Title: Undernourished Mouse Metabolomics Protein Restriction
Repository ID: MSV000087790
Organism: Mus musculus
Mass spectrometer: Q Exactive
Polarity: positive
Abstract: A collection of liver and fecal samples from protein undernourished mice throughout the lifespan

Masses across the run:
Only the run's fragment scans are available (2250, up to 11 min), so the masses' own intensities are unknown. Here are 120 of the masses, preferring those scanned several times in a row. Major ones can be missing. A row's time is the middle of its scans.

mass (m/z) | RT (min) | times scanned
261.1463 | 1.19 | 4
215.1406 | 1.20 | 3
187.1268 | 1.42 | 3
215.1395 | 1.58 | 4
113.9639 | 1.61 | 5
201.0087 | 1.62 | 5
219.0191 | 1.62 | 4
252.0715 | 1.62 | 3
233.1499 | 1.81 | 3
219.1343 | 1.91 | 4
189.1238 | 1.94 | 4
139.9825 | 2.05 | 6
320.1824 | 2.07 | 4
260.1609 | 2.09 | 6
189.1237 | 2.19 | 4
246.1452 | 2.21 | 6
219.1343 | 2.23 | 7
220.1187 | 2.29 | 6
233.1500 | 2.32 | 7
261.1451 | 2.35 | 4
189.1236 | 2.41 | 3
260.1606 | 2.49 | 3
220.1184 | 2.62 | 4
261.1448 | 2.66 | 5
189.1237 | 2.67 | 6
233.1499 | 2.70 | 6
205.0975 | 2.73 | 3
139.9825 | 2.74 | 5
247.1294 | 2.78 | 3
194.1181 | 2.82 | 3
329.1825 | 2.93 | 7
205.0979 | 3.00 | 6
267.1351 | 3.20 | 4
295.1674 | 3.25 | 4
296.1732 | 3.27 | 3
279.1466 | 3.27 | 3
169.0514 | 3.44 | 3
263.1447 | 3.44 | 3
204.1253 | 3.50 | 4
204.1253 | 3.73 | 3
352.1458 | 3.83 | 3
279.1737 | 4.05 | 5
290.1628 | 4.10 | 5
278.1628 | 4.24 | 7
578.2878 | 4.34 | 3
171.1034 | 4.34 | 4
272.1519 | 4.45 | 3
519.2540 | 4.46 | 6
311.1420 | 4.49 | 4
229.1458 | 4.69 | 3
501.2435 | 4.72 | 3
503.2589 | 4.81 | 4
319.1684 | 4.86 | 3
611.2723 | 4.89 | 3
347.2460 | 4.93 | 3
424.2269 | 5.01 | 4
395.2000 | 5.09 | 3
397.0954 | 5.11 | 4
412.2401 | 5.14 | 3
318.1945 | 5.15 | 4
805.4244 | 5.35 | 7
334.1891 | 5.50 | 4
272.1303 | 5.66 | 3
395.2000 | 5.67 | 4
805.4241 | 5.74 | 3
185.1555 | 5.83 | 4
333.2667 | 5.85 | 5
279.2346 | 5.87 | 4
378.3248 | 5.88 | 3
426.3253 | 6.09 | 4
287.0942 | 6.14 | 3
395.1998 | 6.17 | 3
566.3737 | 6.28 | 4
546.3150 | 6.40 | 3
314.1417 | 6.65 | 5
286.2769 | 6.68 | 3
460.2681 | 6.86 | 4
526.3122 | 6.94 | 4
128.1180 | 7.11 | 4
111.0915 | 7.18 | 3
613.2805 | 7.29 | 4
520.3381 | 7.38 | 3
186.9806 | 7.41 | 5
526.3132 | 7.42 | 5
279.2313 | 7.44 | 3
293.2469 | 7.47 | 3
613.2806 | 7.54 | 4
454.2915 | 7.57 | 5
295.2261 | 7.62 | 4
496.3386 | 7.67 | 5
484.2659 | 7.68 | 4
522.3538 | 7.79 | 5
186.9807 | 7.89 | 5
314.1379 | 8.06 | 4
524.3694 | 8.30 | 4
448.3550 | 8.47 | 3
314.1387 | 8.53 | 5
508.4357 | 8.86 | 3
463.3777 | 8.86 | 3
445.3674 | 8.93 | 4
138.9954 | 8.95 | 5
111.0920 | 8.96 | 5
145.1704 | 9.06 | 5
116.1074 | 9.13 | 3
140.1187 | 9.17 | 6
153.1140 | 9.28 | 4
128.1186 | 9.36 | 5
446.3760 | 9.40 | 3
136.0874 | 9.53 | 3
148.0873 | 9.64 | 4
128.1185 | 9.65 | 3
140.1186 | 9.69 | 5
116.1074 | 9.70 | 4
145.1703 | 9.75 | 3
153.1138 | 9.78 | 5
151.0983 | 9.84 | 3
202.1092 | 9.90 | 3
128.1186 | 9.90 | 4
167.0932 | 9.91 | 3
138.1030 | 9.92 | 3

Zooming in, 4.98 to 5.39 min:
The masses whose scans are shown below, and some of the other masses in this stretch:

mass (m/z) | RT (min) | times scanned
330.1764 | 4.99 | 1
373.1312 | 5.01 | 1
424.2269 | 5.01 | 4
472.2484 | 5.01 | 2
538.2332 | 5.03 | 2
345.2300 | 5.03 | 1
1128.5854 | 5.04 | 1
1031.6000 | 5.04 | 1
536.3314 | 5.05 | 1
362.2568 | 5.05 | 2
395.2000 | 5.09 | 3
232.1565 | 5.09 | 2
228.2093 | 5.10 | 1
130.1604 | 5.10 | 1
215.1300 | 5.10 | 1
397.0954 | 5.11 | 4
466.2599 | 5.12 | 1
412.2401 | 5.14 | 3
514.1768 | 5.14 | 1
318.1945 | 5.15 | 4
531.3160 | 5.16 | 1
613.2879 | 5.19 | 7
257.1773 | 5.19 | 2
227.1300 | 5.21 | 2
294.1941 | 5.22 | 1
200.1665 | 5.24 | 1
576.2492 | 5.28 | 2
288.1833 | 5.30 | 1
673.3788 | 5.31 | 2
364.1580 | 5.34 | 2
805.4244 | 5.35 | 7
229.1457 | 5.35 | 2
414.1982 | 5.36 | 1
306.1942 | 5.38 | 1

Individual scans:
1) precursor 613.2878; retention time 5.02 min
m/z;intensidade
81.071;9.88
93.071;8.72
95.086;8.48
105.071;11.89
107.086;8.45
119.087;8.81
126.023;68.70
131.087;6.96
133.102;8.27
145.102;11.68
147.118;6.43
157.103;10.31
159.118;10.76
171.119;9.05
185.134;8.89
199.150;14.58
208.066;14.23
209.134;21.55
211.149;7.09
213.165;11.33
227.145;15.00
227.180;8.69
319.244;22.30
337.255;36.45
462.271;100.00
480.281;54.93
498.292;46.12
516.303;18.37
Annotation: [M+NH4]+ of C26H45NO10S2; a weak lead is 3-Sulfocholyltaurine, CC(CCC(=O)NCCS(=O)(=O)O)C1CCC2C3C(O)CC4CC(OS(=O)(=O)O)CCC4(C)C3CC(O)C12C or something close to it. Confidence 0.52. Class: Steroids and steroid derivatives.
Peaks: m/z 516.303 C26H46NO7S+ (H3NO3S lost) | m/z 498.292 C23H48NO6S2+ | m/z 227.180 C17H23+ | m/z 211.149 C16H19+ | m/z 208.066 C7H14NO4S+ | m/z 185.134 C14H17+ | m/z 159.118 C12H15+ | m/z 157.103 C12H13+ | m/z 147.118 C11H15+ | m/z 145.102 C11H13+ | m/z 133.102 C10H13+ | m/z 131.087 C10H11+ | m/z 126.023 C2H8NO3S+ | m/z 119.087 C9H11+ | m/z 107.086 C8H11+ | m/z 105.071 C8H9+ | m/z 95.086 C7H11+ | m/z 93.071 C7H9+ | m/z 81.071 C6H9+
Ranked candidates for C26H45NO10S2 [M+NH4]+: 3-Sulfocholyltaurine, CC(CCC(=O)NCCS(=O)(=O)O)C1CCC2C3C(O)CC4CC(OS(=O)(=O)O)CCC4(C)C3CC(O)C12C, p=0.26 | CC(CCC(=O)NCCS(=O)(=O)O)C1CCC2C3C(OS(=O)(=O)O)CC4CC(O)CCC4(C)C3CC(O)C12C, p=0.16 | something else, p=0.58

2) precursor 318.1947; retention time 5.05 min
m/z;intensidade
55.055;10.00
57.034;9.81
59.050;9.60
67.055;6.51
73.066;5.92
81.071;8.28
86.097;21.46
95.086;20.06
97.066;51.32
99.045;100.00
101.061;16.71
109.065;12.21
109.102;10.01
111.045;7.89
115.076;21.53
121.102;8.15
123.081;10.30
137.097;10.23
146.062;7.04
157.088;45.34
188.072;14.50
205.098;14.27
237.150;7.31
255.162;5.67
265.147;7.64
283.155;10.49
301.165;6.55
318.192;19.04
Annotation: Tentative composition C15H28NO6+. This scan alone may not settle the call. Confidence 0.89.
Peaks: m/z 318.192 C15H28NO6+ precursor | m/z 301.165 C15H25O6+ (NH3 lost) | m/z 283.155 C15H23O5+ (H2O + NH3 lost) | m/z 255.162 C14H23O4+ (CH5NO2 lost) | m/z 237.150 C14H21O3+ | m/z 157.088 C8H13O3+ | m/z 137.097 C9H13O+ | m/z 123.081 C8H11O+ | m/z 121.102 C9H13+ | m/z 115.076 C6H11O2+ | m/z 111.045 C6H7O2+ | m/z 109.102 C8H13+ | m/z 109.065 C7H9O+ | m/z 101.061 C5H9O2+ | m/z 99.045 C5H7O2+ | m/z 97.066 C6H9O+ | m/z 95.086 C7H11+ | m/z 81.071 C6H9+ | m/z 73.066 C4H9O+ | m/z 67.055 C5H7+ | m/z 59.050 C3H7O+ | m/z 57.034 C3H5O+ | m/z 55.055 C4H7+

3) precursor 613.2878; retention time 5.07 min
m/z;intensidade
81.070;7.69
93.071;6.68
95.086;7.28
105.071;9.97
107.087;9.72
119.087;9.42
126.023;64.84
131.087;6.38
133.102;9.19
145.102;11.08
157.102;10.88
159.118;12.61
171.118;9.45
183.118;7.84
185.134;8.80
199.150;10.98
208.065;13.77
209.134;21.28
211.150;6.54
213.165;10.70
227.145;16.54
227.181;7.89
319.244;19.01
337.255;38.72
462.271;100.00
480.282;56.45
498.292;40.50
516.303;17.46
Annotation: [M+NH4]+ of C26H45NO10S2; a weak lead is 3-Sulfocholyltaurine, CC(CCC(=O)NCCS(=O)(=O)O)C1CCC2C3C(O)CC4CC(OS(=O)(=O)O)CCC4(C)C3CC(O)C12C or something close to it. Confidence 0.52.
Peaks: m/z 516.303 C26H46NO7S+ (H3NO3S lost) | m/z 498.292 C23H48NO6S2+ | m/z 208.065 C7H14NO4S+ | m/z 183.118 C14H15+ | m/z 171.118 C13H15+ | m/z 159.118 C12H15+ | m/z 157.102 C12H13+ | m/z 145.102 C11H13+ | m/z 133.102 C10H13+ | m/z 131.087 C10H11+ | m/z 126.023 C2H8NO3S+ | m/z 119.087 C9H11+ | m/z 107.087 C8H11+ | m/z 105.071 C8H9+ | m/z 95.086 C7H11+ | m/z 93.071 C7H9+ | m/z 81.070 C6H9+
Ranked candidates for C26H45NO10S2 [M+NH4]+: 3-Sulfocholyltaurine, CC(CCC(=O)NCCS(=O)(=O)O)C1CCC2C3C(O)CC4CC(OS(=O)(=O)O)CCC4(C)C3CC(O)C12C, p=0.26 | CC(CCC(=O)NCCS(=O)(=O)O)C1CCC2C3C(OS(=O)(=O)O)CC4CC(O)CCC4(C)C3CC(O)C12C, p=0.16 | something else, p=0.58

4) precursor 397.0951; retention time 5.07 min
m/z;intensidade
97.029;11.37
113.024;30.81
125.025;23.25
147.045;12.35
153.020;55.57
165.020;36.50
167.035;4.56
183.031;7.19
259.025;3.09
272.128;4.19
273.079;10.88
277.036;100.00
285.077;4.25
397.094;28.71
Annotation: C21H17O8+; most likely C21H16O8 as [M+H]+. No structure assigned. This scan alone may not settle the call. Confidence 0.88.
Peaks: m/z 397.094 C21H17O8+ precursor | m/z 285.077 C16H13O5+ | m/z 277.036 C13H9O7+ | m/z 273.079 C15H13O5+ | m/z 183.031 C8H7O5+ | m/z 167.035 C8H7O4+ | m/z 165.020 C8H5O4+ | m/z 153.020 C7H5O4+ | m/z 147.045 C9H7O2+ | m/z 125.025 C6H5O3+ | m/z 113.024 C5H5O3+ | m/z 97.029 C5H5O2+

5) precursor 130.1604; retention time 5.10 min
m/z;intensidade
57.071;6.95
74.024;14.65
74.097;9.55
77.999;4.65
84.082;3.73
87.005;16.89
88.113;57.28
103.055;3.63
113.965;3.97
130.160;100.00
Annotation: The ion is C8H20N+. Confidence 1.00.
Peaks: m/z 130.160 C8H20N+ precursor | m/z 88.113 C5H14N+ (C3H6 lost) | m/z 74.097 C4H12N+ (C4H8 lost) | m/z 57.071 C4H9+ (C4H11N lost)

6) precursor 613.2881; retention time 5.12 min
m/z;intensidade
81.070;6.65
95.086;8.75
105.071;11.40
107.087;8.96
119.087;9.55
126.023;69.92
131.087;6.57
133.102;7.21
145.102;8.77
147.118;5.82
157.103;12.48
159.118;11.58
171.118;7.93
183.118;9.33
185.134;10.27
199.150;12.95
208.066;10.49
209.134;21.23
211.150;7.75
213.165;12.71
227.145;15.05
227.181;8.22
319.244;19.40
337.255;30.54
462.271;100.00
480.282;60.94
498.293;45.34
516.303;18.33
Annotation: [M+NH4]+ of C26H45NO10S2; a weak lead is 3-Sulfocholyltaurine, CC(CCC(=O)NCCS(=O)(=O)O)C1CCC2C3C(O)CC4CC(OS(=O)(=O)O)CCC4(C)C3CC(O)C12C or something close to it. Confidence 0.52. Class: Steroids and steroid derivatives.
Peaks: m/z 516.303 C26H46NO7S+ (H3NO3S lost) | m/z 498.293 C23H48NO6S2+ | m/z 208.066 C7H14NO4S+ | m/z 171.118 C13H15+ | m/z 159.118 C12H15+ | m/z 157.103 C12H13+ | m/z 147.118 C11H15+ | m/z 145.102 C11H13+ | m/z 133.102 C10H13+ | m/z 131.087 C10H11+ | m/z 126.023 C2H8NO3S+ | m/z 119.087 C9H11+ | m/z 107.087 C8H11+ | m/z 105.071 C8H9+ | m/z 95.086 C7H11+ | m/z 81.070 C6H9+
Ranked candidates for C26H45NO10S2 [M+NH4]+: 3-Sulfocholyltaurine, CC(CCC(=O)NCCS(=O)(=O)O)C1CCC2C3C(O)CC4CC(OS(=O)(=O)O)CCC4(C)C3CC(O)C12C, p=0.26 | CC(CCC(=O)NCCS(=O)(=O)O)C1CCC2C3C(OS(=O)(=O)O)CC4CC(O)CCC4(C)C3CC(O)C12C, p=0.16 | something else, p=0.58

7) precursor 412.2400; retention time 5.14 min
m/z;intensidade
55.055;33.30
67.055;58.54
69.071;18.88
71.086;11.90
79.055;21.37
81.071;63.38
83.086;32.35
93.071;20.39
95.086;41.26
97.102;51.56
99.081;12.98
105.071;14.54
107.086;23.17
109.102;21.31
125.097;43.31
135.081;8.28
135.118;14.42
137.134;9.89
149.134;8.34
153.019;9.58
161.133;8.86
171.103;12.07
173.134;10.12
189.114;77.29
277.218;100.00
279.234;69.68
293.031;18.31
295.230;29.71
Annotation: C18H38NO7S+; most likely C18H34O7S as [M+NH4]+. No structure assigned. Confidence 0.84.
Peaks: m/z 277.218 C15H33O2S+ | m/z 189.114 C9H17O4+ | m/z 173.134 C13H17+ | m/z 171.103 C9H15O3+ | m/z 161.133 C12H17+ | m/z 153.019 C7H5O4+ | m/z 149.134 C11H17+ | m/z 137.134 C10H17+ | m/z 135.118 C10H15+ | m/z 135.081 C9H11O+ | m/z 125.097 C8H13O+ | m/z 109.102 C8H13+ | m/z 107.086 C8H11+ | m/z 105.071 C8H9+ | m/z 99.081 C6H11O+ | m/z 97.102 C7H13+ | m/z 95.086 C7H11+ | m/z 93.071 C7H9+ | m/z 83.086 C6H11+ | m/z 81.071 C6H9+ | m/z 79.055 C6H7+ | m/z 71.086 C5H11+ | m/z 69.071 C5H9+ | m/z 67.055 C5H7+ | m/z 55.055 C4H7+

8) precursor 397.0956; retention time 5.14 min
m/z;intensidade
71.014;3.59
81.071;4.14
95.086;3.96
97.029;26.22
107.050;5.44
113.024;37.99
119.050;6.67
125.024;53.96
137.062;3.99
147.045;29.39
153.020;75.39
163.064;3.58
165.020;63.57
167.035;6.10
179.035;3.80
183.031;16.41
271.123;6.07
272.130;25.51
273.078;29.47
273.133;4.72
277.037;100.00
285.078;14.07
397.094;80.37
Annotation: C21H17O8+; most likely C21H16O8 as [M+H]+. No structure assigned. Confidence 0.97.
Peaks: m/z 397.094 C21H17O8+ precursor | m/z 285.078 C16H13O5+ | m/z 277.037 C13H9O7+ | m/z 273.078 C15H13O5+ | m/z 183.031 C8H7O5+ | m/z 167.035 C8H7O4+ | m/z 165.020 C8H5O4+ | m/z 153.020 C7H5O4+ | m/z 147.045 C9H7O2+ | m/z 125.024 C6H5O3+ | m/z 119.050 C8H7O+ | m/z 113.024 C5H5O3+ | m/z 107.050 C7H7O+ | m/z 97.029 C5H5O2+ | m/z 81.071 C6H9+

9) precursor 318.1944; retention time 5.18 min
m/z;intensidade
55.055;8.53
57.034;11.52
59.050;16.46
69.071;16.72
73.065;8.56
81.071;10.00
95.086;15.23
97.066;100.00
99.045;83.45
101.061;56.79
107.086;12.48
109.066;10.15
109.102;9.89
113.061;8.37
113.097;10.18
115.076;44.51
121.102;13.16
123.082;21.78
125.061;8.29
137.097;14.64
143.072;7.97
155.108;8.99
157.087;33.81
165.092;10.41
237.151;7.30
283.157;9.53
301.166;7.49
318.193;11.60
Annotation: Tentative composition C15H28NO6+. This scan alone may not settle the call. Confidence 0.65.
Peaks: m/z 318.193 C15H28NO6+ precursor | m/z 301.166 C15H25O6+ (NH3 lost) | m/z 283.157 C15H23O5+ (H2O + NH3 lost) | m/z 237.151 C14H21O3+ | m/z 165.092 C10H13O2+ | m/z 157.087 C8H13O3+ | m/z 155.108 C9H15O2+ | m/z 143.072 C7H11O3+ | m/z 137.097 C9H13O+ | m/z 125.061 C7H9O2+ | m/z 123.082 C8H11O+ | m/z 121.102 C9H13+ | m/z 115.076 C6H11O2+ | m/z 113.097 C7H13O+ | m/z 113.061 C6H9O2+ | m/z 109.102 C8H13+ | m/z 109.066 C7H9O+ | m/z 107.086 C8H11+ | m/z 101.061 C5H9O2+ | m/z 99.045 C5H7O2+ | m/z 97.066 C6H9O+ | m/z 95.086 C7H11+ | m/z 81.071 C6H9+ | m/z 73.065 C4H9O+ | m/z 69.071 C5H9+ | m/z 59.050 C3H7O+ | m/z 57.034 C3H5O+ | m/z 55.055 C4H7+

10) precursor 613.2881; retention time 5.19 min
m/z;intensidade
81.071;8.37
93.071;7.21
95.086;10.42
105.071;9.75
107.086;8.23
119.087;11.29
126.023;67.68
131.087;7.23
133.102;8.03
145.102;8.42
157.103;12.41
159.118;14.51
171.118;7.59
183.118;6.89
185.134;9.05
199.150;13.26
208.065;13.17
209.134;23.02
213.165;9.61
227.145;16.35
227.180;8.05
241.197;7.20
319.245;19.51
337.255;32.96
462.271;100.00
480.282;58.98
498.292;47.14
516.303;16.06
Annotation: [M+NH4]+ of C26H45NO10S2; a weak lead is 3-Sulfocholyltaurine, CC(CCC(=O)NCCS(=O)(=O)O)C1CCC2C3C(O)CC4CC(OS(=O)(=O)O)CCC4(C)C3CC(O)C12C or something close to it. Confidence 0.52. Class: Steroids and steroid derivatives.
Peaks: m/z 516.303 C26H46NO7S+ (H3NO3S lost) | m/z 498.292 C23H48NO6S2+ | m/z 227.180 C17H23+ | m/z 208.065 C7H14NO4S+ | m/z 185.134 C14H17+ | m/z 183.118 C14H15+ | m/z 171.118 C13H15+ | m/z 159.118 C12H15+ | m/z 157.103 C12H13+ | m/z 145.102 C11H13+ | m/z 133.102 C10H13+ | m/z 131.087 C10H11+ | m/z 126.023 C2H8NO3S+ | m/z 119.087 C9H11+ | m/z 107.086 C8H11+ | m/z 105.071 C8H9+ | m/z 95.086 C7H11+ | m/z 93.071 C7H9+ | m/z 81.071 C6H9+
Ranked candidates for C26H45NO10S2 [M+NH4]+: 3-Sulfocholyltaurine, CC(CCC(=O)NCCS(=O)(=O)O)C1CCC2C3C(O)CC4CC(OS(=O)(=O)O)CCC4(C)C3CC(O)C12C, p=0.26 | CC(CCC(=O)NCCS(=O)(=O)O)C1CCC2C3C(OS(=O)(=O)O)CC4CC(O)CCC4(C)C3CC(O)C12C, p=0.16 | something else, p=0.58

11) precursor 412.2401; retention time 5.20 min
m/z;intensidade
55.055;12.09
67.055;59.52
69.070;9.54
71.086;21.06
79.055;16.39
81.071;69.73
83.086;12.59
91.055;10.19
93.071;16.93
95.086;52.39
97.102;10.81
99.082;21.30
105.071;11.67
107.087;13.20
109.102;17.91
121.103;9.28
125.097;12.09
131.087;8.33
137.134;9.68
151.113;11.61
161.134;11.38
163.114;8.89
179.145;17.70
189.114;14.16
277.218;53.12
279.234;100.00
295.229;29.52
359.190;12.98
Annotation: Tentative composition C18H38NO7S+. This scan alone may not settle the call. Confidence 0.63.
Peaks: m/z 359.190 C18H31O5S+ (2 H2O + NH3 lost) | m/z 277.218 C15H33O2S+ | m/z 189.114 C9H17O4+ | m/z 179.145 C12H19O+ | m/z 161.134 C12H17+ | m/z 151.113 C10H15O+ | m/z 137.134 C10H17+ | m/z 131.087 C10H11+ | m/z 125.097 C8H13O+ | m/z 121.103 C9H13+ | m/z 109.102 C8H13+ | m/z 107.087 C8H11+ | m/z 105.071 C8H9+ | m/z 99.082 C6H11O+ | m/z 97.102 C7H13+ | m/z 95.086 C7H11+ | m/z 93.071 C7H9+ | m/z 91.055 C7H7+ | m/z 83.086 C6H11+ | m/z 81.071 C6H9+ | m/z 79.055 C6H7+ | m/z 71.086 C5H11+ | m/z 69.070 C5H9+ | m/z 67.055 C5H7+ | m/z 55.055 C4H7+

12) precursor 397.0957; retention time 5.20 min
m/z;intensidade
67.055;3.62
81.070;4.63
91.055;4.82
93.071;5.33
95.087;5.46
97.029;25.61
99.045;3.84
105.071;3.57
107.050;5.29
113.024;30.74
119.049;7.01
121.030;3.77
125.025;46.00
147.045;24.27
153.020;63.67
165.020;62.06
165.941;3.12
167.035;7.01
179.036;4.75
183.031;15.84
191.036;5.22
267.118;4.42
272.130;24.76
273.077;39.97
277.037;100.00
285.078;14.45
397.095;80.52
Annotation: C21H17O8+; most likely C21H16O8 as [M+H]+. No structure assigned. Confidence 0.97. Class: Flavonoids.
Peaks: m/z 397.095 C21H17O8+ precursor | m/z 285.078 C16H13O5+ | m/z 277.037 C13H9O7+ | m/z 273.077 C15H13O5+ | m/z 191.036 C10H7O4+ | m/z 183.031 C8H7O5+ | m/z 179.036 C9H7O4+ | m/z 167.035 C8H7O4+ | m/z 165.020 C8H5O4+ | m/z 153.020 C7H5O4+ | m/z 147.045 C9H7O2+ | m/z 125.025 C6H5O3+ | m/z 119.049 C8H7O+ | m/z 113.024 C5H5O3+ | m/z 107.050 C7H7O+ | m/z 97.029 C5H5O2+ | m/z 93.071 C7H9+ | m/z 91.055 C7H7+ | m/z 81.070 C6H9+

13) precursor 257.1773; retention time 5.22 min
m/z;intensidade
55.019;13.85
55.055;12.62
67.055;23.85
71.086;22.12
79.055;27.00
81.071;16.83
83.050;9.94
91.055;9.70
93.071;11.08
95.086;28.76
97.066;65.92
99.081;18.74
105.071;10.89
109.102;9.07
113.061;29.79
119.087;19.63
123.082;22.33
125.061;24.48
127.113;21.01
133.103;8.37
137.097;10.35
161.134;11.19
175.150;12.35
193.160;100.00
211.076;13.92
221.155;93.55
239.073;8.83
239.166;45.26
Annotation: C14H25O4+; most likely C14H24O4 as [M+H]+. No structure assigned. Confidence 0.93.
Peaks: m/z 239.166 C14H23O3+ (H2O lost) | m/z 221.155 C14H21O2+ (2 H2O lost) | m/z 193.160 C13H21O+ (CH2O2 + H2O lost) | m/z 175.150 C13H19+ | m/z 161.134 C12H17+ | m/z 137.097 C9H13O+ | m/z 133.103 C10H13+ | m/z 127.113 C8H15O+ | m/z 125.061 C7H9O2+ | m/z 123.082 C8H11O+ | m/z 119.087 C9H11+ | m/z 113.061 C6H9O2+ | m/z 109.102 C8H13+ | m/z 105.071 C8H9+ | m/z 99.081 C6H11O+ | m/z 97.066 C6H9O+ | m/z 95.086 C7H11+ | m/z 93.071 C7H9+ | m/z 91.055 C7H7+ | m/z 83.050 C5H7O+ | m/z 81.071 C6H9+ | m/z 79.055 C6H7+ | m/z 71.086 C5H11+ | m/z 67.055 C5H7+ | m/z 55.055 C4H7+ | m/z 55.019 C3H3O+

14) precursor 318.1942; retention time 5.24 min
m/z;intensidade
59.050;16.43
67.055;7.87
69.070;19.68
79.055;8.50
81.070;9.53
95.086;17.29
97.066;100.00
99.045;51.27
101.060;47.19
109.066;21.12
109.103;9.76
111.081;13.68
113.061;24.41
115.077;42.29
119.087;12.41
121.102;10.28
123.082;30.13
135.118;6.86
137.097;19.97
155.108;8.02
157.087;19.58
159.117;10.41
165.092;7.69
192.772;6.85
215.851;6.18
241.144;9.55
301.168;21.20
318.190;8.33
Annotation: C15H28NO6+; most likely C15H24O6 as [M+NH4]+. No structure assigned. This scan alone may not settle the call. Confidence 0.72.
Peaks: m/z 318.190 C15H28NO6+ precursor | m/z 301.168 C15H25O6+ (NH3 lost) | m/z 241.144 C13H21O4+ (C2H7NO2 lost) | m/z 165.092 C10H13O2+ | m/z 159.117 C12H15+ | m/z 157.087 C8H13O3+ | m/z 155.108 C9H15O2+ | m/z 137.097 C9H13O+ | m/z 135.118 C10H15+ | m/z 123.082 C8H11O+ | m/z 121.102 C9H13+ | m/z 119.087 C9H11+ | m/z 115.077 C6H11O2+ | m/z 113.061 C6H9O2+ | m/z 111.081 C7H11O+ | m/z 109.103 C8H13+ | m/z 109.066 C7H9O+ | m/z 101.060 C5H9O2+ | m/z 99.045 C5H7O2+ | m/z 97.066 C6H9O+ | m/z 95.086 C7H11+ | m/z 81.070 C6H9+ | m/z 79.055 C6H7+ | m/z 69.070 C5H9+ | m/z 67.055 C5H7+ | m/z 59.050 C3H7O+

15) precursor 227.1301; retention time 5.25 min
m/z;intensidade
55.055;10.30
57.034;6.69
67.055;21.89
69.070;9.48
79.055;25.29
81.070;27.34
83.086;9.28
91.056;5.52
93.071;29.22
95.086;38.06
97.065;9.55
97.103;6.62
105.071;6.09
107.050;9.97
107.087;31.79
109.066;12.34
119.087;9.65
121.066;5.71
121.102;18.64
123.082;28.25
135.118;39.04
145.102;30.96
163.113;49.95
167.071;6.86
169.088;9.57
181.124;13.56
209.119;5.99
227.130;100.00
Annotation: C12H19O4+; most likely C12H18O4 as [M+H]+. No structure assigned. This scan alone may not settle the call. Confidence 0.79.
Peaks: m/z 227.130 C12H19O4+ precursor | m/z 209.119 C12H17O3+ (H2O lost) | m/z 181.124 C11H17O2+ (CH2O2 lost) | m/z 169.088 C9H13O3+ (C3H6O lost) | m/z 167.071 C9H11O3+ (C3H8O lost) | m/z 163.113 C11H15O+ (CH2O2 + H2O lost) | m/z 145.102 C11H13+ | m/z 135.118 C10H15+ (C2H4O4 lost) | m/z 123.082 C8H11O+ | m/z 121.102 C9H13+ | m/z 121.066 C8H9O+ | m/z 119.087 C9H11+ | m/z 109.066 C7H9O+ | m/z 107.087 C8H11+ | m/z 107.050 C7H7O+ | m/z 105.071 C8H9+ | m/z 97.103 C7H13+ | m/z 97.065 C6H9O+ | m/z 95.086 C7H11+ | m/z 93.071 C7H9+ | m/z 91.056 C7H7+ | m/z 83.086 C6H11+ | m/z 81.070 C6H9+ | m/z 79.055 C6H7+ | m/z 69.070 C5H9+ | m/z 67.055 C5H7+ | m/z 57.034 C3H5O+ | m/z 55.055 C4H7+

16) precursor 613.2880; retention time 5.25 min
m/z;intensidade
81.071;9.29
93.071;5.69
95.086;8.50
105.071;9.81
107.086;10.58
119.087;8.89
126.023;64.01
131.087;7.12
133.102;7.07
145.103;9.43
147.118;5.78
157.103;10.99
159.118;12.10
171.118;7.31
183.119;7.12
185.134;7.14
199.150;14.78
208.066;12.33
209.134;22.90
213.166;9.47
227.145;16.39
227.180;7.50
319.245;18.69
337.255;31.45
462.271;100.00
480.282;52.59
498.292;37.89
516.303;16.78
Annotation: [M+NH4]+ of C26H45NO10S2; a weak lead is 3-Sulfocholyltaurine, CC(CCC(=O)NCCS(=O)(=O)O)C1CCC2C3C(O)CC4CC(OS(=O)(=O)O)CCC4(C)C3CC(O)C12C or something close to it. Confidence 0.52. Class: Steroids and steroid derivatives.
Peaks: m/z 516.303 C26H46NO7S+ (H3NO3S lost) | m/z 498.292 C23H48NO6S2+ | m/z 227.180 C17H23+ | m/z 208.066 C7H14NO4S+ | m/z 171.118 C13H15+ | m/z 159.118 C12H15+ | m/z 157.103 C12H13+ | m/z 147.118 C11H15+ | m/z 145.103 C11H13+ | m/z 133.102 C10H13+ | m/z 131.087 C10H11+ | m/z 126.023 C2H8NO3S+ | m/z 119.087 C9H11+ | m/z 107.086 C8H11+ | m/z 105.071 C8H9+ | m/z 95.086 C7H11+ | m/z 93.071 C7H9+ | m/z 81.071 C6H9+
Ranked candidates for C26H45NO10S2 [M+NH4]+: 3-Sulfocholyltaurine, CC(CCC(=O)NCCS(=O)(=O)O)C1CCC2C3C(O)CC4CC(OS(=O)(=O)O)CCC4(C)C3CC(O)C12C, p=0.26 | CC(CCC(=O)NCCS(=O)(=O)O)C1CCC2C3C(OS(=O)(=O)O)CC4CC(O)CCC4(C)C3CC(O)C12C, p=0.16 | something else, p=0.58

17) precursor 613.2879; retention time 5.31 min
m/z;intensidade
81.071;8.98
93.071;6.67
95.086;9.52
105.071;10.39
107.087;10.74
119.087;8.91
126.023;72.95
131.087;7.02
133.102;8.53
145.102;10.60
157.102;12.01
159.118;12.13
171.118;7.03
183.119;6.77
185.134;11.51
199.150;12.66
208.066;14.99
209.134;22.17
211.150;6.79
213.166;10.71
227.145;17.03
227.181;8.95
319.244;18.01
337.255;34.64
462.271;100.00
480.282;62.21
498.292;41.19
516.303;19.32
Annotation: [M+NH4]+ of C26H45NO10S2; a weak lead is 3-Sulfocholyltaurine, CC(CCC(=O)NCCS(=O)(=O)O)C1CCC2C3C(O)CC4CC(OS(=O)(=O)O)CCC4(C)C3CC(O)C12C or something close to it. Confidence 0.52. Class: Steroids and steroid derivatives.
Peaks: m/z 516.303 C26H46NO7S+ (H3NO3S lost) | m/z 498.292 C23H48NO6S2+ | m/z 208.066 C7H14NO4S+ | m/z 171.118 C13H15+ | m/z 159.118 C12H15+ | m/z 157.102 C12H13+ | m/z 145.102 C11H13+ | m/z 133.102 C10H13+ | m/z 131.087 C10H11+ | m/z 126.023 C2H8NO3S+ | m/z 119.087 C9H11+ | m/z 107.087 C8H11+ | m/z 105.071 C8H9+ | m/z 95.086 C7H11+ | m/z 93.071 C7H9+ | m/z 81.071 C6H9+
Ranked candidates for C26H45NO10S2 [M+NH4]+: 3-Sulfocholyltaurine, CC(CCC(=O)NCCS(=O)(=O)O)C1CCC2C3C(O)CC4CC(OS(=O)(=O)O)CCC4(C)C3CC(O)C12C, p=0.26 | CC(CCC(=O)NCCS(=O)(=O)O)C1CCC2C3C(OS(=O)(=O)O)CC4CC(O)CCC4(C)C3CC(O)C12C, p=0.16 | something else, p=0.58

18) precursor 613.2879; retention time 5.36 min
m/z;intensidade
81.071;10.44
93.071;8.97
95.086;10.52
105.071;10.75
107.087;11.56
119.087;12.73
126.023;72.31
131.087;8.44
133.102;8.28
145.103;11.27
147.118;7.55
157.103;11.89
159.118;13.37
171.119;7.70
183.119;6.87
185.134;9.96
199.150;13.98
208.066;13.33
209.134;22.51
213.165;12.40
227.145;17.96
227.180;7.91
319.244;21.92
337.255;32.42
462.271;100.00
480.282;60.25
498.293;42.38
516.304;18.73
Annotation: [M+NH4]+ of C26H45NO10S2; a weak lead is 3-Sulfocholyltaurine, CC(CCC(=O)NCCS(=O)(=O)O)C1CCC2C3C(O)CC4CC(OS(=O)(=O)O)CCC4(C)C3CC(O)C12C or something close to it. Confidence 0.52. Class: Steroids and steroid derivatives.
Peaks: m/z 516.304 C26H46NO7S+ (H3NO3S lost) | m/z 498.293 C23H48NO6S2+ | m/z 227.180 C17H23+ | m/z 208.066 C7H14NO4S+ | m/z 159.118 C12H15+ | m/z 157.103 C12H13+ | m/z 147.118 C11H15+ | m/z 145.103 C11H13+ | m/z 133.102 C10H13+ | m/z 131.087 C10H11+ | m/z 126.023 C2H8NO3S+ | m/z 119.087 C9H11+ | m/z 107.087 C8H11+ | m/z 105.071 C8H9+ | m/z 95.086 C7H11+ | m/z 93.071 C7H9+ | m/z 81.071 C6H9+
Ranked candidates for C26H45NO10S2 [M+NH4]+: 3-Sulfocholyltaurine, CC(CCC(=O)NCCS(=O)(=O)O)C1CCC2C3C(O)CC4CC(OS(=O)(=O)O)CCC4(C)C3CC(O)C12C, p=0.26 | CC(CCC(=O)NCCS(=O)(=O)O)C1CCC2C3C(OS(=O)(=O)O)CC4CC(O)CCC4(C)C3CC(O)C12C, p=0.16 | something else, p=0.58

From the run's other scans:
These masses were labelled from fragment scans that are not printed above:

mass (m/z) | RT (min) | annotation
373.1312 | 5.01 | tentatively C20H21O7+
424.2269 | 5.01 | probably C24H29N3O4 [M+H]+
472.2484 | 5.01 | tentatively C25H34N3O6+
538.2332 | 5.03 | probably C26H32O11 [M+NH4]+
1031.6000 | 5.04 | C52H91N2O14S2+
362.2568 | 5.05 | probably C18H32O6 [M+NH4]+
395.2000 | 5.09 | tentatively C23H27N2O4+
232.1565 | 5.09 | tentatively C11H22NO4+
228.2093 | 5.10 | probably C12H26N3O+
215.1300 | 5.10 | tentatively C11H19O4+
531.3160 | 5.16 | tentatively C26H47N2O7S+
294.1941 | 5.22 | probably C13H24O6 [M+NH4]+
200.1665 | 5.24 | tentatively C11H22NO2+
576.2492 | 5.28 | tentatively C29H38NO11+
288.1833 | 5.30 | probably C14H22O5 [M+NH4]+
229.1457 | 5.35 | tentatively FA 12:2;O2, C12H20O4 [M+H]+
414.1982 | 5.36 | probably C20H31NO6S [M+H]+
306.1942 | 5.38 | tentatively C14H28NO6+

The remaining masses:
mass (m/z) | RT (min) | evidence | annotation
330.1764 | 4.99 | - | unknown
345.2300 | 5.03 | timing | probably [M+H]+ of the molecule that gives 362.2568 (C18H32O6)
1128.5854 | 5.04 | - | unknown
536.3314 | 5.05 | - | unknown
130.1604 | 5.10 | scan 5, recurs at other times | C8H20N+ (perhaps background, or a peak's tail)
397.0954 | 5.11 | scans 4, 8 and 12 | probably C21H16O8 [M+H]+
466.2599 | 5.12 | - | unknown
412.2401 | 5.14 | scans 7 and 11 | probably C18H34O7S [M+NH4]+
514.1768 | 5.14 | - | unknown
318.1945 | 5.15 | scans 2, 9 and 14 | probably C15H24O6 [M+NH4]+
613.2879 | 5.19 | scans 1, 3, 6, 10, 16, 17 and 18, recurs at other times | tentatively 3-Sulfocholyltaurine or an isomer, C26H45NO10S2 [M+NH4]+ (perhaps background, or a peak's tail)
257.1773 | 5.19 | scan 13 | probably C14H24O4 [M+H]+
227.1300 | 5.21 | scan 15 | probably C12H18O4 [M+H]+
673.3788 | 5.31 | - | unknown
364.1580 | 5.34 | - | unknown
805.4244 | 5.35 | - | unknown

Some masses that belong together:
- At 5.05 min, 2 masses probably come from one molecule, C18H32O6: 362.2568 [M+NH4]+ and 345.2300 [M+H]+.